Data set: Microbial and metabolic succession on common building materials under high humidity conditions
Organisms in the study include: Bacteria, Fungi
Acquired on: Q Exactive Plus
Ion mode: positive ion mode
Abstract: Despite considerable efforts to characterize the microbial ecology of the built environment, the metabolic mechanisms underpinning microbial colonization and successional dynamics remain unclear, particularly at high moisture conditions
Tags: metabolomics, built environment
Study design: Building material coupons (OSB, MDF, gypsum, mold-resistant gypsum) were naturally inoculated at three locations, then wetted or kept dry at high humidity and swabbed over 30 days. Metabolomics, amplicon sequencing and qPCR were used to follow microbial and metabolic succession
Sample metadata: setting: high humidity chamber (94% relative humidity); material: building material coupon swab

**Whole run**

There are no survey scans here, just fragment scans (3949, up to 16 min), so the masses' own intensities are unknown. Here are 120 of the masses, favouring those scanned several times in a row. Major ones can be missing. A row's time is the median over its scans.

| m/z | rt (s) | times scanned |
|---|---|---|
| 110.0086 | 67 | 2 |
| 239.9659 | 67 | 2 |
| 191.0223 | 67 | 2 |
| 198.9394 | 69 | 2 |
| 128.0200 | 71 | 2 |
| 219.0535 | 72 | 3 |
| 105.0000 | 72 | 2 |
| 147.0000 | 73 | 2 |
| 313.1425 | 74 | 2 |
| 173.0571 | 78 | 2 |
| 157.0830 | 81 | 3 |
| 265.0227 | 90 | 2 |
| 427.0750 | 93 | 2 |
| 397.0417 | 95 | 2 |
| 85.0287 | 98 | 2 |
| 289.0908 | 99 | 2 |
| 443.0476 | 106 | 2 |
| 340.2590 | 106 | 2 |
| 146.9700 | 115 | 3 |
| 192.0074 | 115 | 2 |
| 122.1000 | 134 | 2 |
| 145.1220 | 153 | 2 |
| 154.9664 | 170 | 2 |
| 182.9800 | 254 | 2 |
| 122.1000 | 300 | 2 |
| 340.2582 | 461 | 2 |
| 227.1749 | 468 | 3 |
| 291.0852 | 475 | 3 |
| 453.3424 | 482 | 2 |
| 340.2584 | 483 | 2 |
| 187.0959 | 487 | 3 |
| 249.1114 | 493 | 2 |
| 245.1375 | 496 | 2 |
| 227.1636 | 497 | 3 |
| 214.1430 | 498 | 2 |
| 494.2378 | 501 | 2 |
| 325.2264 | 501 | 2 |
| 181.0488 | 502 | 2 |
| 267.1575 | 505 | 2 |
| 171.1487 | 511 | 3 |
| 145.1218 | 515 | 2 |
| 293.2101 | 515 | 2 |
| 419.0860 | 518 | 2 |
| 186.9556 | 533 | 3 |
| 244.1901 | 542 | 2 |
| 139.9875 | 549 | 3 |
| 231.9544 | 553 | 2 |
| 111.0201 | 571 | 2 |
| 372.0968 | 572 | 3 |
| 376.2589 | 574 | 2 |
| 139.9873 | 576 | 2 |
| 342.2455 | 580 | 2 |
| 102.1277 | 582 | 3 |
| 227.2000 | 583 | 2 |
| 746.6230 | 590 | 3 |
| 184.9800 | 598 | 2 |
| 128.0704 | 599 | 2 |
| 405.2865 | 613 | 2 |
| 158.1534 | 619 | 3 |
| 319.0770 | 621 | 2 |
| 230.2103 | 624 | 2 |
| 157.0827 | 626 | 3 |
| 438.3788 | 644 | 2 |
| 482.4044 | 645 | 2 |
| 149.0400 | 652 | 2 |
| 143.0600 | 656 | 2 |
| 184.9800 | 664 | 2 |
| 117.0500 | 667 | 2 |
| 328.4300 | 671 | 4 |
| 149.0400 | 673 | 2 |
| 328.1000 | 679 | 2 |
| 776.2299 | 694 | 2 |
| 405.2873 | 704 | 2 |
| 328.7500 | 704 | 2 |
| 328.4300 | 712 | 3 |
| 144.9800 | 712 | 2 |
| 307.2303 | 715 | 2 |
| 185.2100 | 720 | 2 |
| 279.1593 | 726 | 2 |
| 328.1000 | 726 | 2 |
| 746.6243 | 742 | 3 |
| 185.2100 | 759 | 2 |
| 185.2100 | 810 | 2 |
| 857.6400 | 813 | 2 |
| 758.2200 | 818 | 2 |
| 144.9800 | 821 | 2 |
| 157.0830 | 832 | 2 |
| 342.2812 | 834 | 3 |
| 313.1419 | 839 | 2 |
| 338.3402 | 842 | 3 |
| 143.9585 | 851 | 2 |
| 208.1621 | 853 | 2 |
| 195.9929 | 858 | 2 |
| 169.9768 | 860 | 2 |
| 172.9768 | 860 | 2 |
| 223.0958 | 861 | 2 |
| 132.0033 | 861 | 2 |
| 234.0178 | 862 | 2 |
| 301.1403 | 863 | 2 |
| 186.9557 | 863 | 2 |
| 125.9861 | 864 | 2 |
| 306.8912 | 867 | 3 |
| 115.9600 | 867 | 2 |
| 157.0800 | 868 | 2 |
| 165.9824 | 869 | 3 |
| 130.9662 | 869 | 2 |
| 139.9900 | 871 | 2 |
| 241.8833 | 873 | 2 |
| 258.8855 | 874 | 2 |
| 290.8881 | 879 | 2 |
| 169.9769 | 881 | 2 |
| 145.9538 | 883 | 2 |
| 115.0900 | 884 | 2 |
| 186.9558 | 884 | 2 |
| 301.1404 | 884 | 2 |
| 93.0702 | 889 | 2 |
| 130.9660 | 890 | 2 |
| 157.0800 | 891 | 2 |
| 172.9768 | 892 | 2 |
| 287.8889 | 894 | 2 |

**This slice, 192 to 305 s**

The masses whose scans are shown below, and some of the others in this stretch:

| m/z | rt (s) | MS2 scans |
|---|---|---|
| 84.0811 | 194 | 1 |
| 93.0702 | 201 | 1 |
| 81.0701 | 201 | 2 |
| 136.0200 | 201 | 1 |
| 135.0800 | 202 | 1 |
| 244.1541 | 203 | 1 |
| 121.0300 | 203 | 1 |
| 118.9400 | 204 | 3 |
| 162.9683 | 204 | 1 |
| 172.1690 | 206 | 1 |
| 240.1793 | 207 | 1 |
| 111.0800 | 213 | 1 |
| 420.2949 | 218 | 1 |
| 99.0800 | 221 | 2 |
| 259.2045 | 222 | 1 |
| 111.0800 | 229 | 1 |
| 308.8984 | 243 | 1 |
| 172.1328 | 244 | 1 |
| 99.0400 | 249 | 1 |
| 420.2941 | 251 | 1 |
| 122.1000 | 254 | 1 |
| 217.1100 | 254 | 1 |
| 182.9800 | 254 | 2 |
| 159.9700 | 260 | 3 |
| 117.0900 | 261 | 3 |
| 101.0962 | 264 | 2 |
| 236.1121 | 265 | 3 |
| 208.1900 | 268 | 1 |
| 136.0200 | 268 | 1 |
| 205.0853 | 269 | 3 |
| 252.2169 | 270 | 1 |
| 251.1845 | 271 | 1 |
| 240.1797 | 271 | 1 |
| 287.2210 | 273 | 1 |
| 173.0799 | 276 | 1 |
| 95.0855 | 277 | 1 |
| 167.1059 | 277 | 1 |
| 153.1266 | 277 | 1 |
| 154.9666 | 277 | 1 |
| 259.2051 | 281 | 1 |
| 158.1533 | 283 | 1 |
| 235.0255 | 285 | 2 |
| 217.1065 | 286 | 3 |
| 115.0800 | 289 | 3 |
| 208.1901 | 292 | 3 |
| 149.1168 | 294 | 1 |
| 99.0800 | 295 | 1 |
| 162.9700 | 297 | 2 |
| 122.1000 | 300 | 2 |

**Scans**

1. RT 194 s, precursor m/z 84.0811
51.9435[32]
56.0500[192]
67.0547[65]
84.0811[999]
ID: Likely formula C5H9N ([M+H]+, ion C5H10N+). Confidence 0.72.
Peaks:
- 56.0500 = C3H6N+ (loss of C2H4)
- 67.0547 = C5H7+ (loss of NH3)
- 84.0811 = C5H10N+ precursor
Chance of each structure for C5H9N [M+H]+:
- 2-methyl-3-methylideneazetidine, C=C1CNC1C: 28%
- 2-Methylbutyronitrile, CCC(C)C#N: 6%
- 2-ethylidenecyclopropan-1-amine, CC=C1CC1N: 4%
- something else: 62%

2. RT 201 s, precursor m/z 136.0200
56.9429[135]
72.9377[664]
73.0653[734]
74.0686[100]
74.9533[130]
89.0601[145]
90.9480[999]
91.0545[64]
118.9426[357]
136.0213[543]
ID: No formula scored well. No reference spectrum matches.

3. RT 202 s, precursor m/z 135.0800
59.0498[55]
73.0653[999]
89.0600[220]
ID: Ion formula C9H11O+; adduct and structure open.

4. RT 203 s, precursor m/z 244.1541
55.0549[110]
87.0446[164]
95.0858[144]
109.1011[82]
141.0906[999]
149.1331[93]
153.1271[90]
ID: Likely formula C12H18O4 ([M+NH4]+, ion C12H22NO4+). Confidence 0.98. Class: Carboxylic acids and derivatives.
Peaks:
- 55.0549 = C4H7+
- 87.0446 = C4H7O2+
- 95.0858 = C7H11+
- 109.1011 = C8H13+
- 141.0906 = C8H13O2+
- 149.1331 = C11H17+ (loss of CH5NO4)
- 153.1271 = C10H17O+ (loss of C2H5NO3)
Chance of each structure for C12H18O4 [M+NH4]+:
- 1,3-Butyleneglycol dimethacrylate, C=C(C)C(=O)OCCC(C)OC(=O)C(=C)C: 21%
- Butane-1,4-diyl bis(2-methylprop-2-enoate), C=C(C)C(=O)OCCCCOC(=O)C(=C)C: 17%
- something else: 62%

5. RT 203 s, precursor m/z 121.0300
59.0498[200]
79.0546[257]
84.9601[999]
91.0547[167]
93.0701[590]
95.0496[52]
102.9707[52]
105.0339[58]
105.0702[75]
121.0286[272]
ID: Best ion formula, uncertain: C7H5O2+. Much of the strong signal is not assigned to this ion.

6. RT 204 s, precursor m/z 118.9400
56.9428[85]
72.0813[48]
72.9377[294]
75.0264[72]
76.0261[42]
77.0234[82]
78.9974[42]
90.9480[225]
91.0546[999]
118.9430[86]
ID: No formula scored well. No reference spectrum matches.

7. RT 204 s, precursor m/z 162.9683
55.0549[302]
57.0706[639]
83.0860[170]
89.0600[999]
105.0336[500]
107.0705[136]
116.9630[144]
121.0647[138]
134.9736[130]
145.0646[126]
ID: Precursor loses CO to 134.9736, CH2O2 to 116.9630. No formula scored well. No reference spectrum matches.

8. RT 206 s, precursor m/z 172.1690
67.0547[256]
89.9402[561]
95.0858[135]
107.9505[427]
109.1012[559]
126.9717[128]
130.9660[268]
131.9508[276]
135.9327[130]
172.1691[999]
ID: Ion formula C10H22NO+; adduct and structure open.

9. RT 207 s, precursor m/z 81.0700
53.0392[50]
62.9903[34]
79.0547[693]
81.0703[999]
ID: Ion formula C6H9+; adduct and structure open.

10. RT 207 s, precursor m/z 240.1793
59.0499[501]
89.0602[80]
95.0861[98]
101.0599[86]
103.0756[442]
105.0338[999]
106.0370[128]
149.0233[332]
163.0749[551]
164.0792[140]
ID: Ion formula C10H26NO5+; adduct and structure open.

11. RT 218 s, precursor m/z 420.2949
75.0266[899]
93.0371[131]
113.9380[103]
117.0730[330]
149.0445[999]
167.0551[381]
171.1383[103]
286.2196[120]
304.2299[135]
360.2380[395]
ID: Ranked ion formulas (unconfirmed): C22H46NO2S2+ 0.73. If right, neutral C22H45NO2S2, [M+H]+. If C22H46NO2S2+: assigned product ions: 360.2380 C19H38NOS2+, 304.2299 C16H34NO2S+, 286.2196 C16H32NOS+, 171.1383 C10H19O2+, 167.0551 C6H15OS2+, 149.0445 C6H13S2+, 117.0730 C6H13S+, 93.0371 C3H9OS+, 75.0266 C3H7S+. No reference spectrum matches.

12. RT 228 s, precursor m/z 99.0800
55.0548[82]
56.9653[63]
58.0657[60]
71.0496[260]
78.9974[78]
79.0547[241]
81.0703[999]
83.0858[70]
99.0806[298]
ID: Likely formula C6H10O ([M+H]+, ion C6H11O+). Confidence 0.76.
Peaks:
- 55.0548 = C4H7+ (loss of C2H4O)
- 71.0496 = C4H7O+ (loss of C2H4)
- 81.0703 = C6H9+ (loss of H2O)
- 99.0806 = C6H11O+ precursor
Chance of each structure for C6H10O [M+H]+:
- Cyclohexanone, O=C1CCCCC1: 12%
- 3-methylcyclopentanone, CC1CCC(=O)C1: 8%
- 4-hexen-3-one, CC=CC(=O)CC: 7%
- something else: 73%

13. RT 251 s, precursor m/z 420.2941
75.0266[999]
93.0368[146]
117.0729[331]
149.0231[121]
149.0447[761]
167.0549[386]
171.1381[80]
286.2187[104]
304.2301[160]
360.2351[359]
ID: Ranked ion formulas (unconfirmed): C22H46NO2S2+ 0.48. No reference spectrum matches.

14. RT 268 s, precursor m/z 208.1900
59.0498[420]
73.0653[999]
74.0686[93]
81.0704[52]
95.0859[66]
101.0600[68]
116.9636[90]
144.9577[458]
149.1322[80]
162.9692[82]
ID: Likely formula C10H22O3 ([M+NH4]+, ion C10H26NO3+). A better scan would help confirm this. Confidence 0.77.
Peaks:
- 59.0498 = C3H7O+
- 73.0653 = C4H9O+
- 81.0704 = C6H9+
- 95.0859 = C7H11+
- 101.0600 = C5H9O2+

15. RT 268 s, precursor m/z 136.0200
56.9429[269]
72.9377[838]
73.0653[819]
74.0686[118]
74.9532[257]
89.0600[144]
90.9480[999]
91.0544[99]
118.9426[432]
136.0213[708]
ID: No formula scored well. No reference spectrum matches.

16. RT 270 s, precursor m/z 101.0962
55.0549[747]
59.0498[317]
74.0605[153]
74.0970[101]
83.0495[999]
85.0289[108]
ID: Ion formula C6H13O+; adduct and structure open. A better scan would help confirm this.

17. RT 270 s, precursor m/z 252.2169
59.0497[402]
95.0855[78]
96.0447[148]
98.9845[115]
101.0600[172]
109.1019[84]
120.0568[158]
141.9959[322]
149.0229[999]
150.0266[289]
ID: No formula scored well. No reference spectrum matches.

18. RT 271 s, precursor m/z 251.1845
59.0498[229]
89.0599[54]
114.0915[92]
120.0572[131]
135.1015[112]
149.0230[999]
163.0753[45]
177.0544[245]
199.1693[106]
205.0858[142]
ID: Best ion formula, uncertain: C12H27O5+. Much of the strong signal is not assigned to this ion.

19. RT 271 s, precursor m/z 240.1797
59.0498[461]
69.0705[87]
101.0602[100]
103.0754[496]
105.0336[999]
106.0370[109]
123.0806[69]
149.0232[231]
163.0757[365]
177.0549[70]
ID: Ion formula C10H26NO5+; adduct and structure open.

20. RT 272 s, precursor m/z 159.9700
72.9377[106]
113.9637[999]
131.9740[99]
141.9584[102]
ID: Reads as inorganic or metal-containing ion. Confidence 0.80.

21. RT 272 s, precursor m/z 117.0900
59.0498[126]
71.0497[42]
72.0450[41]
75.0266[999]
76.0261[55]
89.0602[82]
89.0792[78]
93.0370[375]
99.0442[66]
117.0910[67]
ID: Likely formula C6H12O2 ([M+H]+, ion C6H13O2+). Much of the strong signal is not assigned to this ion.

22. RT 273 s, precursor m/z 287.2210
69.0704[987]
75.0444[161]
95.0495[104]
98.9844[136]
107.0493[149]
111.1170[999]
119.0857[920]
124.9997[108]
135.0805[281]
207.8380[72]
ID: [M+H]+ of C16H30O4, probably 2,2,4-Trimethyl-1,3-pentadienol diisobutyrate, CC(C)C(=O)OCC(C)(C)C(OC(=O)C(C)C)C(C)C. Confidence 0.79.
Peaks:
- 69.0704 = C5H9+
- 75.0444 = C3H7O2+
- 95.0495 = C6H7O+
- 107.0493 = C7H7O+
- 111.1170 = C8H15+
- 119.0857 = C9H11+
- 135.0805 = C9H11O+
Chance of each structure for C16H30O4 [M+H]+:
- 2,2,4-Trimethyl-1,3-pentadienol diisobutyrate, CC(C)C(=O)OCC(C)(C)C(OC(=O)C(C)C)C(C)C: 79%
- something else: 21%

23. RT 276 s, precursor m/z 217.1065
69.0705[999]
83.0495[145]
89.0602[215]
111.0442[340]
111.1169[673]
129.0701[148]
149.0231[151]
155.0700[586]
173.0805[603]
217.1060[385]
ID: Likely formula C10H16O5 ([M+H]+, ion C10H17O5+). Confidence 0.87.
Peaks:
- 69.0705 = C5H9+
- 83.0495 = C5H7O+
- 89.0602 = C4H9O2+
- 111.0442 = C6H7O2+
- 111.1169 = C8H15+
- 155.0700 = C8H11O3+ (loss of C2H6O2)
- 173.0805 = C8H13O4+ (loss of C2H4O)
- 217.1060 = C10H17O5+ precursor

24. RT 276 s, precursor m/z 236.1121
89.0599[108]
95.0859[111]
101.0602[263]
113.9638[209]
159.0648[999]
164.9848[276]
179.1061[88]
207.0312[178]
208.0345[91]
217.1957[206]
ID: [M+NH4]+ of C9H14O6; best candidate, uncertain: triacetin, CC(=O)OCC(COC(C)=O)OC(C)=O. Confidence 0.55.
Peaks:
- 89.0599 = C4H9O2+
- 95.0859 = C7H11+
- 101.0602 = C5H9O2+
- 159.0648 = C7H11O4+ (loss of C2H7NO2)
Chance of each structure for C9H14O6 [M+NH4]+:
- triacetin, CC(=O)OCC(COC(C)=O)OC(C)=O: 55%
- 1,1-diacetyloxypropan-2-yl acetate, CC(=O)OC(C)C(OC(C)=O)OC(C)=O: 8%
- something else: 37%

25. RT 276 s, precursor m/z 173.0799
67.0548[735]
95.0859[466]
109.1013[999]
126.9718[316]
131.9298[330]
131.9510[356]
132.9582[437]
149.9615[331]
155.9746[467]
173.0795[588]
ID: Best ion formula, uncertain: C8H13O4+.

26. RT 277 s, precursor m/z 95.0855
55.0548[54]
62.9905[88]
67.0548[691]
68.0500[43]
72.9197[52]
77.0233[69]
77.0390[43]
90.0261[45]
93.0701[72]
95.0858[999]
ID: Likely formula C7H12O ([M+H-H2O]+, ion C7H11+). A better scan would help confirm this. Confidence 0.82.
Peaks:
- 55.0548 = C4H7+ (loss of C3H4)
- 67.0548 = C5H7+ (loss of C2H4)
- 95.0858 = C7H11+ precursor
Chance of each structure for C7H12O [M+H-H2O]+:
- 2E,4Z-Heptadien-1-ol, CCC=CC=CCO: 19%
- something else: 81%

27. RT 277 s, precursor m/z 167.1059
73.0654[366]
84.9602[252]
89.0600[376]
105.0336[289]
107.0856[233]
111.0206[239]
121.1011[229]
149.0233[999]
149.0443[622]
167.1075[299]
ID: Likely formula C10H14O2 ([M+H]+, ion C10H15O2+).

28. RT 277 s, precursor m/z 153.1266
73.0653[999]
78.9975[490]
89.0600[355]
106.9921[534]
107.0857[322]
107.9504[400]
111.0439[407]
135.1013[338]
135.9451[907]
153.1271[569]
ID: Likely formula C10H16O ([M+H]+, ion C10H17O+). Much of the strong signal is not assigned to this ion.

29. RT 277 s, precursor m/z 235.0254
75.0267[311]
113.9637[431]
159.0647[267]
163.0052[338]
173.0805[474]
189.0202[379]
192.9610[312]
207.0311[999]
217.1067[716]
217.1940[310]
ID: Likely iron adduct ion: FeC7H15O5+. Confidence 0.90.

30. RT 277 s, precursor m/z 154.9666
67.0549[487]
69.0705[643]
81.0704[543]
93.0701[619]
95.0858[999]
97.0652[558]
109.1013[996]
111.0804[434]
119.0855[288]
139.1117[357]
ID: Likely iron adduct ion: FeC4H5NO2+. A better scan would help confirm this. Confidence 0.90.

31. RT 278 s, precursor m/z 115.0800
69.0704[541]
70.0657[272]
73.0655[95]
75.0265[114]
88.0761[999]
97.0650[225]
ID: No formula scored well. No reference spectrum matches.

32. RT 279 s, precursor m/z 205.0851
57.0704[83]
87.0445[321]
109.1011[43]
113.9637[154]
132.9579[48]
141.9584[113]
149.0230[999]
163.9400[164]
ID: [M+H-H2O]+ of C12H14O4, probably Monobutyl phthalate, CCCCOC(=O)c1ccccc1C(=O)O. A better scan would help confirm this. Confidence 0.71.
Peaks:
- 57.0704 = C4H9+ (*CCCC)
- 87.0445 = C4H7O2+
- 149.0230 = C8H5O3+ (*C(=O)c1ccccc1C(=O)O)
Chance of each structure for C12H14O4 [M+H-H2O]+:
- Monobutyl phthalate, CCCCOC(=O)c1ccccc1C(=O)O: 71%
- Diethyl phthalate, CCOC(=O)c1ccccc1C(=O)OCC: 8%
- something else: 21%

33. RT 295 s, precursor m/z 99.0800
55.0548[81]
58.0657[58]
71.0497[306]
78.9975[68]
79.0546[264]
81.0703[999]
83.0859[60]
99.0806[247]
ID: Likely formula C6H10O ([M+H]+, ion C6H11O+). Confidence 0.77.
Peaks:
- 55.0548 = C4H7+ (loss of C2H4O)
- 71.0497 = C4H7O+ (loss of C2H4)
- 81.0703 = C6H9+ (loss of H2O)
- 99.0806 = C6H11O+ precursor
Chance of each structure for C6H10O [M+H]+:
- Cyclohexanone, O=C1CCCCC1: 12%
- 3-methylcyclopentanone, CC1CCC(=O)C1: 8%
- 4-hexen-3-one, CC=CC(=O)CC: 7%
- something else: 73%

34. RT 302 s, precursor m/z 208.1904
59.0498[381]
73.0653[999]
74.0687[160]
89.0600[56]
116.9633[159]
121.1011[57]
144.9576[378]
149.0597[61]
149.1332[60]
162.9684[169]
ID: Likely formula C10H22O3 ([M+NH4]+, ion C10H26NO3+). A better scan would help confirm this. Confidence 0.78.
Peaks:
- 59.0498 = C3H7O+
- 73.0653 = C4H9O+
- 89.0600 = C4H9O2+

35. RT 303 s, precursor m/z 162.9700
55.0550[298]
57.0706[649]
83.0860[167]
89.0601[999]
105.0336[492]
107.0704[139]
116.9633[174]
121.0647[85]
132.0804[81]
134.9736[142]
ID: No formula scored well. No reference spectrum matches.

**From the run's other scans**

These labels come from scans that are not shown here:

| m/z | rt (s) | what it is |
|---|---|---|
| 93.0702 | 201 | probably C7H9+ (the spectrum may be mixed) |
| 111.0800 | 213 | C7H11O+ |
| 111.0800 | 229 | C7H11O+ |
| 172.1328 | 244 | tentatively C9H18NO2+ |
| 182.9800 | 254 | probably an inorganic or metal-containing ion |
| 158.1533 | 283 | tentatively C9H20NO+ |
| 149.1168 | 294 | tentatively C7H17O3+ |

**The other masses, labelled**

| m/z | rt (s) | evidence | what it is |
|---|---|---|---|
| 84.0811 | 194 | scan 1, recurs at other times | probably C5H9N [M+H]+ (perhaps background, or a peak's tail) |
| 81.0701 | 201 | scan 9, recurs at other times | probably C6H9+ (perhaps background, or a peak's tail) |
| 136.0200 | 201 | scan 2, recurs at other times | unlabelled (perhaps background, or a peak's tail) |
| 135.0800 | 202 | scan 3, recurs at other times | probably C9H11O+ (perhaps background, or a peak's tail) |
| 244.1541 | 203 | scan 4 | probably C12H18O4 [M+NH4]+ |
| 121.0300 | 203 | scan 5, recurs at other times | tentatively C7H5O2+ (the spectrum may be mixed) (perhaps background, or a peak's tail) |
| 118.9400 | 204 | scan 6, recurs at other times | unlabelled (perhaps background, or a peak's tail) |
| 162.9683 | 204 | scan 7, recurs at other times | unlabelled (perhaps background, or a peak's tail) |
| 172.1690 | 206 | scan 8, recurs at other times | probably C10H22NO+ (perhaps background, or a peak's tail) |
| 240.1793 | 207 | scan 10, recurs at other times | probably C10H26NO5+ (perhaps background, or a peak's tail) |
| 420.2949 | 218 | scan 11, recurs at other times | unlabelled (perhaps background, or a peak's tail) |
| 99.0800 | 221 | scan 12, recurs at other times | probably C6H10O [M+H]+ (perhaps background, or a peak's tail) |
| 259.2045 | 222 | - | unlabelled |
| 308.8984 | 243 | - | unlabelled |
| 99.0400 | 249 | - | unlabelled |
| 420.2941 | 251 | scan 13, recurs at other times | unlabelled (perhaps background, or a peak's tail) |
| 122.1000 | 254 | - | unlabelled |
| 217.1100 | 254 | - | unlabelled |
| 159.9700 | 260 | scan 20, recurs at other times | probably an inorganic or metal-containing ion (perhaps background, or a peak's tail) |
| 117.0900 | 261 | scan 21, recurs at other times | probably C6H12O2 [M+H]+ (the spectrum may be mixed) (perhaps background, or a peak's tail) |
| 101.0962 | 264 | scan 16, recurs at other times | probably C6H13O+ (perhaps background, or a peak's tail) |
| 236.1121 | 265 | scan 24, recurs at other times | tentatively triacetin, C9H14O6 [M+NH4]+ (perhaps background, or a peak's tail) |
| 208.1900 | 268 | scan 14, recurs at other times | probably C10H22O3 [M+NH4]+ (perhaps background, or a peak's tail) |
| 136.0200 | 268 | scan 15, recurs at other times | unlabelled (perhaps background, or a peak's tail) |
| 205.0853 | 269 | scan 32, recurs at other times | likely Monobutyl phthalate, C12H14O4 [M+H-H2O]+, usually a lab contaminant (perhaps background, or a peak's tail) |
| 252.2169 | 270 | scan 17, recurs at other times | unlabelled (perhaps background, or a peak's tail) |
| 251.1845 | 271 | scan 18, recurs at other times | tentatively C12H27O5+ (the spectrum may be mixed) (perhaps background, or a peak's tail) |
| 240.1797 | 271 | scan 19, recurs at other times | probably C10H26NO5+ (perhaps background, or a peak's tail) |
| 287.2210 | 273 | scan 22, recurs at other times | likely 2,2,4-Trimethyl-1,3-pentadienol diisobutyrate, C16H30O4 [M+H]+, usually a lab contaminant (perhaps background, or a peak's tail) |
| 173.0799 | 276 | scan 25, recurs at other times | tentatively C8H13O4+ (perhaps background, or a peak's tail) |
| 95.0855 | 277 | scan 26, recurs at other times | probably C7H12O [M+H-H2O]+ (perhaps background, or a peak's tail) |
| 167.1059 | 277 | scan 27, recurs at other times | probably C10H14O2 [M+H]+ (perhaps background, or a peak's tail) |
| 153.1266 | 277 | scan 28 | probably C10H16O [M+H]+ (the spectrum may be mixed) |
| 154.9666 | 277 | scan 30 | probably an iron adduct ion |
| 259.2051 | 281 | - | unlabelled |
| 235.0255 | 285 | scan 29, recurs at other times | probably an iron adduct ion (perhaps background, or a peak's tail) |
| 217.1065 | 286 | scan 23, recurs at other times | probably C10H16O5 [M+H]+ (perhaps background, or a peak's tail) |
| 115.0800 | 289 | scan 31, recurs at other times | unlabelled (perhaps background, or a peak's tail) |
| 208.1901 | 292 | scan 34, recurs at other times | probably C10H22O3 [M+NH4]+ (perhaps background, or a peak's tail) |
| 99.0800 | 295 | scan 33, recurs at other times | probably C6H10O [M+H]+ (perhaps background, or a peak's tail) |
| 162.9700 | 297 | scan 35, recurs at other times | unlabelled (perhaps background, or a peak's tail) |
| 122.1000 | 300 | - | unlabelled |